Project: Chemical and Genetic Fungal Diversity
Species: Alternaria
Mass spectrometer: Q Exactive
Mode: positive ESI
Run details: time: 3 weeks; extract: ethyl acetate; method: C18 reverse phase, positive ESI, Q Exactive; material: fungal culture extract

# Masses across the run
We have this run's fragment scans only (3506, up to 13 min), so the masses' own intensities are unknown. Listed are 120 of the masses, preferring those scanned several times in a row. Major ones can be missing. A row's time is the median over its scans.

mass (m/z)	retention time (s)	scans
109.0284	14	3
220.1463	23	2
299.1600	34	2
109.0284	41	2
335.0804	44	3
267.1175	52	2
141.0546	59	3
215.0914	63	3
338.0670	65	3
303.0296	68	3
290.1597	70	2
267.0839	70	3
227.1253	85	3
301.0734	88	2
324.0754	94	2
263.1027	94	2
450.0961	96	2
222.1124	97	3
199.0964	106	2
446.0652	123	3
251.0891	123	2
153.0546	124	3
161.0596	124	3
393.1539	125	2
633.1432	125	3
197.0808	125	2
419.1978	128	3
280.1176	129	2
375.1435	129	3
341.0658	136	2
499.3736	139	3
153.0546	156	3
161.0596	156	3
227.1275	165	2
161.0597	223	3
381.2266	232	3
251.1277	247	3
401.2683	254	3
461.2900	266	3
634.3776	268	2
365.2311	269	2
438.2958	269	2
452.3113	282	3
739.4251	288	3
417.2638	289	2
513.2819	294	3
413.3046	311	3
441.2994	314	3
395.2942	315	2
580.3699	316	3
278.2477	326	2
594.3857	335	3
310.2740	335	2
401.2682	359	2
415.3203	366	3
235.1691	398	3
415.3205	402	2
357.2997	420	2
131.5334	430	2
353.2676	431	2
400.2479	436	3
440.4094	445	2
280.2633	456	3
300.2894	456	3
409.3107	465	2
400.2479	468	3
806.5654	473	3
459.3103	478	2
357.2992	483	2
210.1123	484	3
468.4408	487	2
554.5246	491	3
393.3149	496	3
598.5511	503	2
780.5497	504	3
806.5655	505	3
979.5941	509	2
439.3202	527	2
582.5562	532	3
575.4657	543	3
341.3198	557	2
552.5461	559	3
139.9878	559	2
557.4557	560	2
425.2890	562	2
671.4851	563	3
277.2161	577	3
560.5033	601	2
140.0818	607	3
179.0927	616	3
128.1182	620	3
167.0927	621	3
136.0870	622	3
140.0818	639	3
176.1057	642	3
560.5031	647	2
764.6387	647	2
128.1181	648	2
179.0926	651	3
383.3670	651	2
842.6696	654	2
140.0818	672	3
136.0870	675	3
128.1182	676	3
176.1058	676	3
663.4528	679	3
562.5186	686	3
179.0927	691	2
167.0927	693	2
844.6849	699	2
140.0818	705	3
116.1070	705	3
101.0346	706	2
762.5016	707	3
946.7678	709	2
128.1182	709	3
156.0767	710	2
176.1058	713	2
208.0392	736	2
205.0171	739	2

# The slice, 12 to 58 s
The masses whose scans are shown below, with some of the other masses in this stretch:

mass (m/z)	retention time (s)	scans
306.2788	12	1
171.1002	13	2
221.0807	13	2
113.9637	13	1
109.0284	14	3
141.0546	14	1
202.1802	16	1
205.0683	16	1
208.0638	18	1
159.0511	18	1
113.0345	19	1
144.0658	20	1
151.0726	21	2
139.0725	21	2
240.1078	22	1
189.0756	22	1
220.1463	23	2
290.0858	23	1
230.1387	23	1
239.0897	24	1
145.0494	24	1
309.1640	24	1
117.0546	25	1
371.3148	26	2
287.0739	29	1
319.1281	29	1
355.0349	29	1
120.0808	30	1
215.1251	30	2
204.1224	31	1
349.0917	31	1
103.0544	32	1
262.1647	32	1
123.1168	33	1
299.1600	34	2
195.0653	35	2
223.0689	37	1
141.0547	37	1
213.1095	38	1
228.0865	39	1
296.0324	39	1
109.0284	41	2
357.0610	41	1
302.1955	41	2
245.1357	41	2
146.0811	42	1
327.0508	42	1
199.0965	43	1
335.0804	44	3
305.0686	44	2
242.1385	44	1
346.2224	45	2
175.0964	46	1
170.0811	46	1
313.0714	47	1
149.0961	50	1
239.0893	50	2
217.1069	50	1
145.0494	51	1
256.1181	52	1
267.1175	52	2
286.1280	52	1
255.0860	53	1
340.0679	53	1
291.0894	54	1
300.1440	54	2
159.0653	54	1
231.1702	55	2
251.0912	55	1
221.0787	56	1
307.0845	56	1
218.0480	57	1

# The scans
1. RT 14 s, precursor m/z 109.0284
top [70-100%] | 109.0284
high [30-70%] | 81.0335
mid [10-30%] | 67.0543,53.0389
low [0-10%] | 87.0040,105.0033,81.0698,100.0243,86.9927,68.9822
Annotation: Tentatively 5-Hydroxymethyl-2-furancarboxaldehyde, O=Cc1ccc(CO)o1 or a related isomer (C6H6O3, [M+H-H2O]+).
Peak assignments:
- 53.0389 = C4H5+ loss of C2O2
- 81.0335 = C5H5O+ loss of CO
- 109.0284 = precursor
Chance of each structure:
- 5-Hydroxymethyl-2-furancarboxaldehyde, O=Cc1ccc(CO)o1 as [M+H-H2O]+: 0.27
- 1,4-benzoquinone, O=C1C=CC(=O)C=C1 as [M+H]+: 0.04
- not listed: 0.69

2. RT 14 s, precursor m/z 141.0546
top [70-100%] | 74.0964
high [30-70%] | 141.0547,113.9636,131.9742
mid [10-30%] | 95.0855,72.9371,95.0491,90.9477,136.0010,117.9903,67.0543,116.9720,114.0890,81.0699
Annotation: Ion formula probably C7H9O3+.

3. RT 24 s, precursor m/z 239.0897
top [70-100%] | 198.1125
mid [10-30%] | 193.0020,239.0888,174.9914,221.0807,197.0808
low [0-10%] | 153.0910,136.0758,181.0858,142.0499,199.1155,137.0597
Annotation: Low-mass fragments fit 153.0910 C9H13O2+, 136.0758 C8H10NO+.

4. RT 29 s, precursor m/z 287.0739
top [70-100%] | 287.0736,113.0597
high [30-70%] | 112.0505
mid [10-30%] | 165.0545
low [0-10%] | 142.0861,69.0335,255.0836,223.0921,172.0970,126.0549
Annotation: Low-mass fragments fit 126.0549 C6H8NO2+, 113.0597 C6H9O2+, 112.0505 C4H6N3O+, 69.0335 C4H5O+.

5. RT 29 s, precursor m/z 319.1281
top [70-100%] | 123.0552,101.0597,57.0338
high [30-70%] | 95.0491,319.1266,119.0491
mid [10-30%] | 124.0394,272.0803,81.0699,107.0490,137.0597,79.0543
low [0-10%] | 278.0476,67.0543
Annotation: Low-mass fragments fit 137.0597 C8H9O2+, 124.0394 C6H6NO2+, 123.0552 C6H7N2O+, 107.0490 C7H7O+, 101.0597 C5H9O2+, 95.0491 C6H7O+, 81.0699 C6H9+, 79.0543 C6H7+, 67.0543 C5H7+, 57.0338 C3H5O+. Formula candidates: C16H19N2O5+, score 0.35.

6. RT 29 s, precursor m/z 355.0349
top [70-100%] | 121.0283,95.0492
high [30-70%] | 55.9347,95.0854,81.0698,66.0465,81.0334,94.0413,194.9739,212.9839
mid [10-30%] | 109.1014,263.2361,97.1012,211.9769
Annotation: Low-mass fragments fit 109.1014 C8H13+, 97.1012 C7H13+, 95.0854 C7H11+, 95.0492 C6H7O+, 81.0698 C6H9+, 81.0334 C5H5O+.

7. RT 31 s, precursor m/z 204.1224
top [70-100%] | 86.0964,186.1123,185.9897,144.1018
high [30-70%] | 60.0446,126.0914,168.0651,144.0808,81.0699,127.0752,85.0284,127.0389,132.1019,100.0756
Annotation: Ion formula probably C9H18NO4+.
Peak assignments:
- 60.0446 = C2H6NO+
- 81.0699 = C6H9+
- 85.0284 = C4H5O2+
- 86.0964 = C5H12N+
- 100.0756 = C5H10NO+
- 126.0914 = C7H12NO+ loss of C2H6O3
- 127.0389 = C6H7O3+
- 127.0752 = C7H11O2+ loss of C2H7NO2
- 132.1019 = C6H14NO2+ loss of C3H4O2
- 144.1018 = C7H14NO2+ loss of C2H4O2
- 186.1123 = C9H16NO3+ loss of H2O

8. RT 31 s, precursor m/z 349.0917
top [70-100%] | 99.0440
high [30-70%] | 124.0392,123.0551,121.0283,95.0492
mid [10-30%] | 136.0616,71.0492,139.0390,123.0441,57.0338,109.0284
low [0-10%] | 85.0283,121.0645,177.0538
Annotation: Ion formula probably C17H17O8+.
Peak assignments:
- 57.0338 = C3H5O+
- 71.0492 = C4H7O+
- 85.0283 = C4H5O2+
- 95.0492 = C6H7O+
- 99.0440 = C5H7O2+
- 109.0284 = C6H5O2+
- 121.0283 = C7H5O2+
- 121.0645 = C8H9O+
- 123.0441 = C7H7O2+
- 139.0390 = C7H7O3+
- 177.0538 = C10H9O3+

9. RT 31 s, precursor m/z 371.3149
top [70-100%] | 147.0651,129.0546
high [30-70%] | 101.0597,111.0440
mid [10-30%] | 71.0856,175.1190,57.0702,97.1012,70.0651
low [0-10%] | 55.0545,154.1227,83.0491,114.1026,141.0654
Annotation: Low-mass fragments fit 154.1227 C9H16NO+, 147.0651 C6H11O4+, 129.0546 C6H9O3+, 114.1026 C5H12N3+, 111.0440 C6H7O2+, 101.0597 C5H9O2+, 97.1012 C7H13+, 83.0491 C5H7O+, 71.0856 C5H11+, 70.0651 C4H8N+, 57.0702 C4H9+, 55.0545 C4H7+.

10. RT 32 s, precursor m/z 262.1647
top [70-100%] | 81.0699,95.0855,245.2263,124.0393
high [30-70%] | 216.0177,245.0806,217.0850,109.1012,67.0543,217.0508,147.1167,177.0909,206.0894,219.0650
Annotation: Ion formula probably C12H24NO5+. A better scan would help confirm this.
Peak assignments:
- 67.0543 = C5H7+
- 81.0699 = C6H9+
- 95.0855 = C7H11+
- 109.1012 = C8H13+
- 124.0393 = C6H6NO2+
- 147.1167 = C11H15+
- 177.0909 = C11H13O2+

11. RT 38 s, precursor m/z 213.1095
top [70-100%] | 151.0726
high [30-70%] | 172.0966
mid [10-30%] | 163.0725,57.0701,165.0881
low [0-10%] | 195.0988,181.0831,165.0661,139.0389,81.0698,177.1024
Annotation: Low-mass fragments fit 172.0966 C8H14NO3+, 57.0701 C4H9+.

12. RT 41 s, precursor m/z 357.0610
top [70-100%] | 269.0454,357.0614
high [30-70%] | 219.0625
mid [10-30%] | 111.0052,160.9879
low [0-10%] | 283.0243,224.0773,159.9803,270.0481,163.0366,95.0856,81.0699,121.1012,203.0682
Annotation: Low-mass fragments fit 95.0856 C7H11+, 81.0699 C6H9+.

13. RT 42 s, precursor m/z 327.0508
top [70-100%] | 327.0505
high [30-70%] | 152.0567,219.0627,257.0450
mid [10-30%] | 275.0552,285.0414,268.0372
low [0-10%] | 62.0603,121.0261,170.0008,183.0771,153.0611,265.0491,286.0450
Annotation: C12H16NaO7S+; most likely C12H16O7S as [M+Na]+. No structure assigned.
Peak assignments:
- 121.0261 = C5H6NaO2+
- 183.0771 = C11H12NaO+
- 219.0627 = C10H12NaO4+
- 257.0450 = C9H14NaO5S+ loss of C3H2O2
- 268.0372 = C10H13NaO5S+•
- 327.0505 = precursor

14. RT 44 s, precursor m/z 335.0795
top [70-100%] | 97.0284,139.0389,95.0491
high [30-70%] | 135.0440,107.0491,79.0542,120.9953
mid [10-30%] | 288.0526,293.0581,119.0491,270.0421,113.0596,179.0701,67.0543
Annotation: Low-mass fragments fit 139.0389 C7H7O3+, 113.0596 C6H9O2+, 107.0491 C7H7O+, 97.0284 C5H5O2+, 95.0491 C6H7O+, 79.0542 C6H7+, 67.0543 C5H7+. Formula candidates: C13H19O8S+, score 0.38.

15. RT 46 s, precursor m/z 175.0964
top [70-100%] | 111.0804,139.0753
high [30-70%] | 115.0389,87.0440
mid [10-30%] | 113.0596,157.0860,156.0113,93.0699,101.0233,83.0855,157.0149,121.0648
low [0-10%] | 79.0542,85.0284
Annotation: C8H15O4+; most likely C8H14O4 as [M+H]+. No structure assigned.
Peak assignments:
- 79.0542 = C6H7+
- 83.0855 = C6H11+ loss of C2H4O4
- 85.0284 = C4H5O2+ loss of C4H10O2
- 87.0440 = C4H7O2+ loss of C4H8O2
- 93.0699 = C7H9+
- 101.0233 = C4H5O3+ loss of C4H10O
- 111.0804 = C7H11O+ loss of CH2O2 + H2O
- 113.0596 = C6H9O2+ loss of C2H6O2
- 115.0389 = C5H7O3+ loss of C3H8O
- 121.0648 = C8H9O+ loss of 3 H2O
- 139.0753 = C8H11O2+ loss of 2 H2O
- 157.0860 = C8H13O3+ loss of H2O

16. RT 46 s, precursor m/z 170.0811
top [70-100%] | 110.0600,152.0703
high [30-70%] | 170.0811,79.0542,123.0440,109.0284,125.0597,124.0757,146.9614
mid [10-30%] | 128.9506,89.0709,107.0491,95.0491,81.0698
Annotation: The ion is C8H12NO3+.
Peak assignments:
- 79.0542 = C6H7+ loss of C2H5NO3
- 81.0698 = C6H9+ loss of C2H3NO3
- 95.0491 = C6H7O+ loss of C2H5NO2
- 107.0491 = C7H7O+ loss of CH5NO2
- 109.0284 = C6H5O2+ loss of C2H7NO
- 110.0600 = C6H8NO+ loss of C2H4O2
- 123.0440 = C7H7O2+ loss of CH5NO
- 124.0757 = C7H10NO+ loss of CH2O2
- 125.0597 = C7H9O2+ loss of CH3NO
- 152.0703 = C8H10NO2+ loss of H2O
- 170.0811 = precursor

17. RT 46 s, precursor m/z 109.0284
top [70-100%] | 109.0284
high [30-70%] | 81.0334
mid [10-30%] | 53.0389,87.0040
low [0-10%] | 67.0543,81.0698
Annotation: The ion is C6H5O2+.
Peak assignments:
- 53.0389 = C4H5+ loss of C2O2
- 81.0334 = C5H5O+ loss of CO
- 109.0284 = precursor
Chance of each structure:
- 1,4-benzoquinone, O=C1C=CC(=O)C=C1 as [M+H]+: 0.27
- 5-Hydroxymethyl-2-furancarboxaldehyde, O=Cc1ccc(CO)o1 as [M+H-H2O]+: 0.10
- 1,2-Benzoquinone, O=C1C=CC=CC1=O as [M+H]+: 0.06
- not listed: 0.57

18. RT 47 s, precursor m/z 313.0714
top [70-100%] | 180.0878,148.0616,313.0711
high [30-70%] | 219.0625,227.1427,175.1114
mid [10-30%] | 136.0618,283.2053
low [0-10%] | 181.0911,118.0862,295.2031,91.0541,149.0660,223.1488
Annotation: Ion formula probably C12H18NaO6S+. Some main peaks are unassigned, so the spectrum may be mixed.

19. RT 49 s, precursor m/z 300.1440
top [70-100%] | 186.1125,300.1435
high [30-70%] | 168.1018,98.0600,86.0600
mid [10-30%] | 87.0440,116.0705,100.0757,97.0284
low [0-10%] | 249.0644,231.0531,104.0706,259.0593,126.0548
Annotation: The ion is C14H22NO6+.
Peak assignments:
- 86.0600 = C4H8NO+
- 87.0440 = C4H7O2+
- 97.0284 = C5H5O2+
- 98.0600 = C5H8NO+
- 100.0757 = C5H10NO+
- 104.0706 = C4H10NO2+
- 116.0705 = C5H10NO2+
- 126.0548 = C6H8NO2+
- 168.1018 = C9H14NO2+
- 186.1125 = C9H16NO3+
- 300.1435 = precursor

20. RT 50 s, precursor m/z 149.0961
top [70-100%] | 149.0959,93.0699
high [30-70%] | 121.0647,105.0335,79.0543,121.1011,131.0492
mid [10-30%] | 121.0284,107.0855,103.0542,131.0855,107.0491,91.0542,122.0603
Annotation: The ion is C10H13O+.
Peak assignments:
- 79.0543 = C6H7+ loss of C4H6O
- 91.0542 = C7H7+ loss of C3H6O
- 93.0699 = C7H9+ loss of C3H4O
- 103.0542 = C8H7+ loss of C2H6O
- 105.0335 = C7H5O+ loss of C3H8
- 107.0491 = C7H7O+ loss of C3H6
- 107.0855 = C8H11+ loss of C2H2O
- 121.0647 = C8H9O+ loss of C2H4
- 131.0855 = C10H11+ loss of H2O
- 149.0959 = precursor

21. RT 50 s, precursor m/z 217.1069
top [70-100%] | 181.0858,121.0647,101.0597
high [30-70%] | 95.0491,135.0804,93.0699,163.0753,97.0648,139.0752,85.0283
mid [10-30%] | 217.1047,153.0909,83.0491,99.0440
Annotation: The ion is C10H17O5+.
Peak assignments:
- 83.0491 = C5H7O+
- 85.0283 = C4H5O2+
- 93.0699 = C7H9+
- 95.0491 = C6H7O+
- 97.0648 = C6H9O+
- 99.0440 = C5H7O2+
- 101.0597 = C5H9O2+
- 121.0647 = C8H9O+
- 135.0804 = C9H11O+
- 139.0752 = C8H11O2+ loss of C2H6O3
- 153.0909 = C9H13O2+ loss of CH2O2 + H2O
- 163.0753 = C10H11O2+ loss of 3 H2O
- 181.0858 = C10H13O3+ loss of 2 H2O
- 217.1047 = precursor

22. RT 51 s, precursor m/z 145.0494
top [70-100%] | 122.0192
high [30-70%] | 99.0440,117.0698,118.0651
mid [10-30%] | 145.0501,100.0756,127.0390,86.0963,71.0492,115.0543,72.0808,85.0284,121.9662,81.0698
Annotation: Precursor loses H2O to 127.0390, CH2O2 to 99.0440, C2H4O2 to 85.0284, C2H2O3 to 71.0492. Low-mass fragments fit 127.0390 C6H7O3+, 99.0440 C5H7O2+, 85.0284 C4H5O2+, 71.0492 C4H7O+.

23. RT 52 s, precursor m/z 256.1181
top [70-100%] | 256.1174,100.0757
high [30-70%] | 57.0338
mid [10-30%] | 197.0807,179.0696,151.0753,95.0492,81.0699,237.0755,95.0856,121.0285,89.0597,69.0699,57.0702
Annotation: The ion is C12H18NO5+.
Peak assignments:
- 57.0338 = C3H5O+
- 57.0702 = C4H9+
- 69.0699 = C5H9+
- 81.0699 = C6H9+
- 89.0597 = C4H9O2+
- 95.0492 = C6H7O+
- 95.0856 = C7H11+
- 121.0285 = C7H5O2+
- 151.0753 = C9H11O2+
- 179.0696 = C10H11O3+ loss of C2H7NO2
- 197.0807 = C10H13O4+ loss of C2H5NO
- 256.1174 = precursor

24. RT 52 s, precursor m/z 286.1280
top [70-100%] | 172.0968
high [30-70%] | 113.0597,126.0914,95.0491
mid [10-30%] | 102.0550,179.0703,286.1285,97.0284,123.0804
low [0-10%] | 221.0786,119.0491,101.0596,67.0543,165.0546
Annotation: C13H20NO6+; most likely C13H19NO6 as [M+H]+. No structure assigned. Likely class: Carboxylic acids and derivatives.
Peak assignments:
- 67.0543 = C5H7+
- 95.0491 = C6H7O+
- 97.0284 = C5H5O2+
- 101.0596 = C5H9O2+
- 102.0550 = C4H8NO2+
- 113.0597 = C6H9O2+
- 119.0491 = C8H7O+
- 123.0804 = C8H11O+
- 126.0914 = C7H12NO+
- 165.0546 = C9H9O3+
- 172.0968 = C8H14NO3+
- 179.0703 = C10H11O3+
- 286.1285 = precursor

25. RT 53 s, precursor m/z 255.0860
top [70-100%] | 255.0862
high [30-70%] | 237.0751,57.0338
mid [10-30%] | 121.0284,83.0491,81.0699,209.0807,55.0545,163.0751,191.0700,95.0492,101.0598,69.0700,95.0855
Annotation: C12H15O6+; most likely C12H14O6 as [M+H]+. No structure assigned.
Peak assignments:
- 55.0545 = C4H7+
- 57.0338 = C3H5O+
- 69.0700 = C5H9+
- 81.0699 = C6H9+
- 83.0491 = C5H7O+
- 95.0492 = C6H7O+
- 95.0855 = C7H11+
- 101.0598 = C5H9O2+
- 121.0284 = C7H5O2+
- 163.0751 = C10H11O2+ loss of C2H4O4
- 191.0700 = C11H11O3+ loss of CH2O2 + H2O
- 209.0807 = C11H13O4+ loss of CH2O2
- 237.0751 = C12H13O5+ loss of H2O
- 255.0862 = precursor

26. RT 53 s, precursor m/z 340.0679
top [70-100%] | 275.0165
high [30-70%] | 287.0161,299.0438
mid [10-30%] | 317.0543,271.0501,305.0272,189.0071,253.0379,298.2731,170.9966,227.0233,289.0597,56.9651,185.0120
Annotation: Reads as metal adduct ion.

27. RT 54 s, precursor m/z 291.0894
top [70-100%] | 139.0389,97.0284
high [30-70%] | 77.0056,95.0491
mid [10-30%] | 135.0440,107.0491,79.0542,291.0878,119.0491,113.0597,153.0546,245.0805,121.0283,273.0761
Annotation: C12H19O6S+; most likely C12H18O6S as [M+H]+. No structure assigned.
Peak assignments:
- 77.0056 = C2H5OS+
- 79.0542 = C6H7+
- 95.0491 = C6H7O+
- 97.0284 = C5H5O2+
- 107.0491 = C7H7O+
- 113.0597 = C6H9O2+
- 119.0491 = C8H7O+
- 121.0283 = C7H5O2+
- 135.0440 = C8H7O2+
- 139.0389 = C7H7O3+
- 153.0546 = C8H9O3+
- 291.0878 = precursor

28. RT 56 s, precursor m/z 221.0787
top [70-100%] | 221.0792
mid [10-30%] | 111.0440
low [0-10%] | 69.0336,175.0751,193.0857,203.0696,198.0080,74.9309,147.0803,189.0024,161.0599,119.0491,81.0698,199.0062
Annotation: The ion is C10H14NaO4+. This ion alone may not settle the call.
Peak assignments:
- 69.0336 = C4H5O+
- 81.0698 = C6H9+
- 111.0440 = C6H7O2+
- 119.0491 = C8H7O+
- 147.0803 = C10H11O+
- 161.0599 = C10H9O2+
- 221.0792 = precursor

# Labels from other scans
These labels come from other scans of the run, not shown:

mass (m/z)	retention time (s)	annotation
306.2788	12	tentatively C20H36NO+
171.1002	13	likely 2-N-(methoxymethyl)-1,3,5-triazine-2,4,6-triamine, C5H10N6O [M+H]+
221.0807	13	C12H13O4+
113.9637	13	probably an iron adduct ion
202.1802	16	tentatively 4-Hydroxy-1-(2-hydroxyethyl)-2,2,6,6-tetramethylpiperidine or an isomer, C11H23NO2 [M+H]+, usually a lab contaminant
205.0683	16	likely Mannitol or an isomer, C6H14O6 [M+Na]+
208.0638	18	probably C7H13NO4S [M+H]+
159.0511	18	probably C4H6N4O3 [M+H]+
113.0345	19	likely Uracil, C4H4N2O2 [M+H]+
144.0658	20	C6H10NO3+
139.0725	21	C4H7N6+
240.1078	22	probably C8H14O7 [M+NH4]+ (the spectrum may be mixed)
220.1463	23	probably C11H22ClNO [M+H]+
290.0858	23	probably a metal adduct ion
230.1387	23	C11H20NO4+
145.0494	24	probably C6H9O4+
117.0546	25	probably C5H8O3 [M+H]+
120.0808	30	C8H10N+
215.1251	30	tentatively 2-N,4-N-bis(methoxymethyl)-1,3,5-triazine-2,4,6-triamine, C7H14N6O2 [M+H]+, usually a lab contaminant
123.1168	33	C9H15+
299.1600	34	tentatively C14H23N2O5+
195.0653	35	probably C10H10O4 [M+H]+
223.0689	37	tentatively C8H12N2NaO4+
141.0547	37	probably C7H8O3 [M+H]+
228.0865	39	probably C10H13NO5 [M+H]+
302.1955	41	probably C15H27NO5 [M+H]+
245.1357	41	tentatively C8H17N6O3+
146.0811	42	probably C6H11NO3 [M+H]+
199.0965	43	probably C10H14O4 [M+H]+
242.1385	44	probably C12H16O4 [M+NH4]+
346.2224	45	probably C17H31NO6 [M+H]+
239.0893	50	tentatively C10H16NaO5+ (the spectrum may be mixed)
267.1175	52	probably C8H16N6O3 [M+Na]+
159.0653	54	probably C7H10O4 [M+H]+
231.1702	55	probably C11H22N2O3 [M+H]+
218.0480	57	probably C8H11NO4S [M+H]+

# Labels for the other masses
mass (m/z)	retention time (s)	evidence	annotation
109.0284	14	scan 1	tentatively 5-Hydroxymethyl-2-furancarboxaldehyde or an isomer, C6H6O3 [M+H-H2O]+
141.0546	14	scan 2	tentatively C7H9O3+
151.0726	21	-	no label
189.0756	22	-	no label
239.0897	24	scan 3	no label
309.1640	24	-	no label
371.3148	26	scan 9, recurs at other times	no label (perhaps background, or a peak's tail)
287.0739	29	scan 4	no label
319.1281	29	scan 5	no label
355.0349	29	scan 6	no label
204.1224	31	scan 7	tentatively C9H18NO4+
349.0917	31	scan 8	tentatively C17H17O8+
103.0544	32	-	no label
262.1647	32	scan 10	tentatively C12H24NO5+
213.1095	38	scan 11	no label
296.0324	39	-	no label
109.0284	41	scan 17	C6H5O2+
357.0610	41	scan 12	no label
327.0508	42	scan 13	probably C12H16O7S [M+Na]+
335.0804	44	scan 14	no label
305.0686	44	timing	probably [M+H]+ of the molecule that gives 327.0508 (C12H16O7S)
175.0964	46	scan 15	probably C8H14O4 [M+H]+
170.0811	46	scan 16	C8H12NO3+
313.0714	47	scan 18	tentatively C12H18NaO6S+ (the spectrum may be mixed)
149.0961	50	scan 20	C10H13O+
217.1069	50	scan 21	C10H17O5+
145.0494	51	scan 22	no label
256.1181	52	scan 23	C12H18NO5+
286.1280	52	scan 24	probably C13H19NO6 [M+H]+
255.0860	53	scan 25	probably C12H14O6 [M+H]+
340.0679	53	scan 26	probably a metal adduct ion
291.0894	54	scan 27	probably C12H18O6S [M+H]+
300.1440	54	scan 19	C14H22NO6+
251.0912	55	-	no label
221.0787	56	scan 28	probably C10H14NaO4+
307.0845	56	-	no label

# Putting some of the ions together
- At 42 s, 2 masses probably come from one molecule, C12H16O7S: 327.0508 [M+Na]+ and 305.0686 [M+H]+.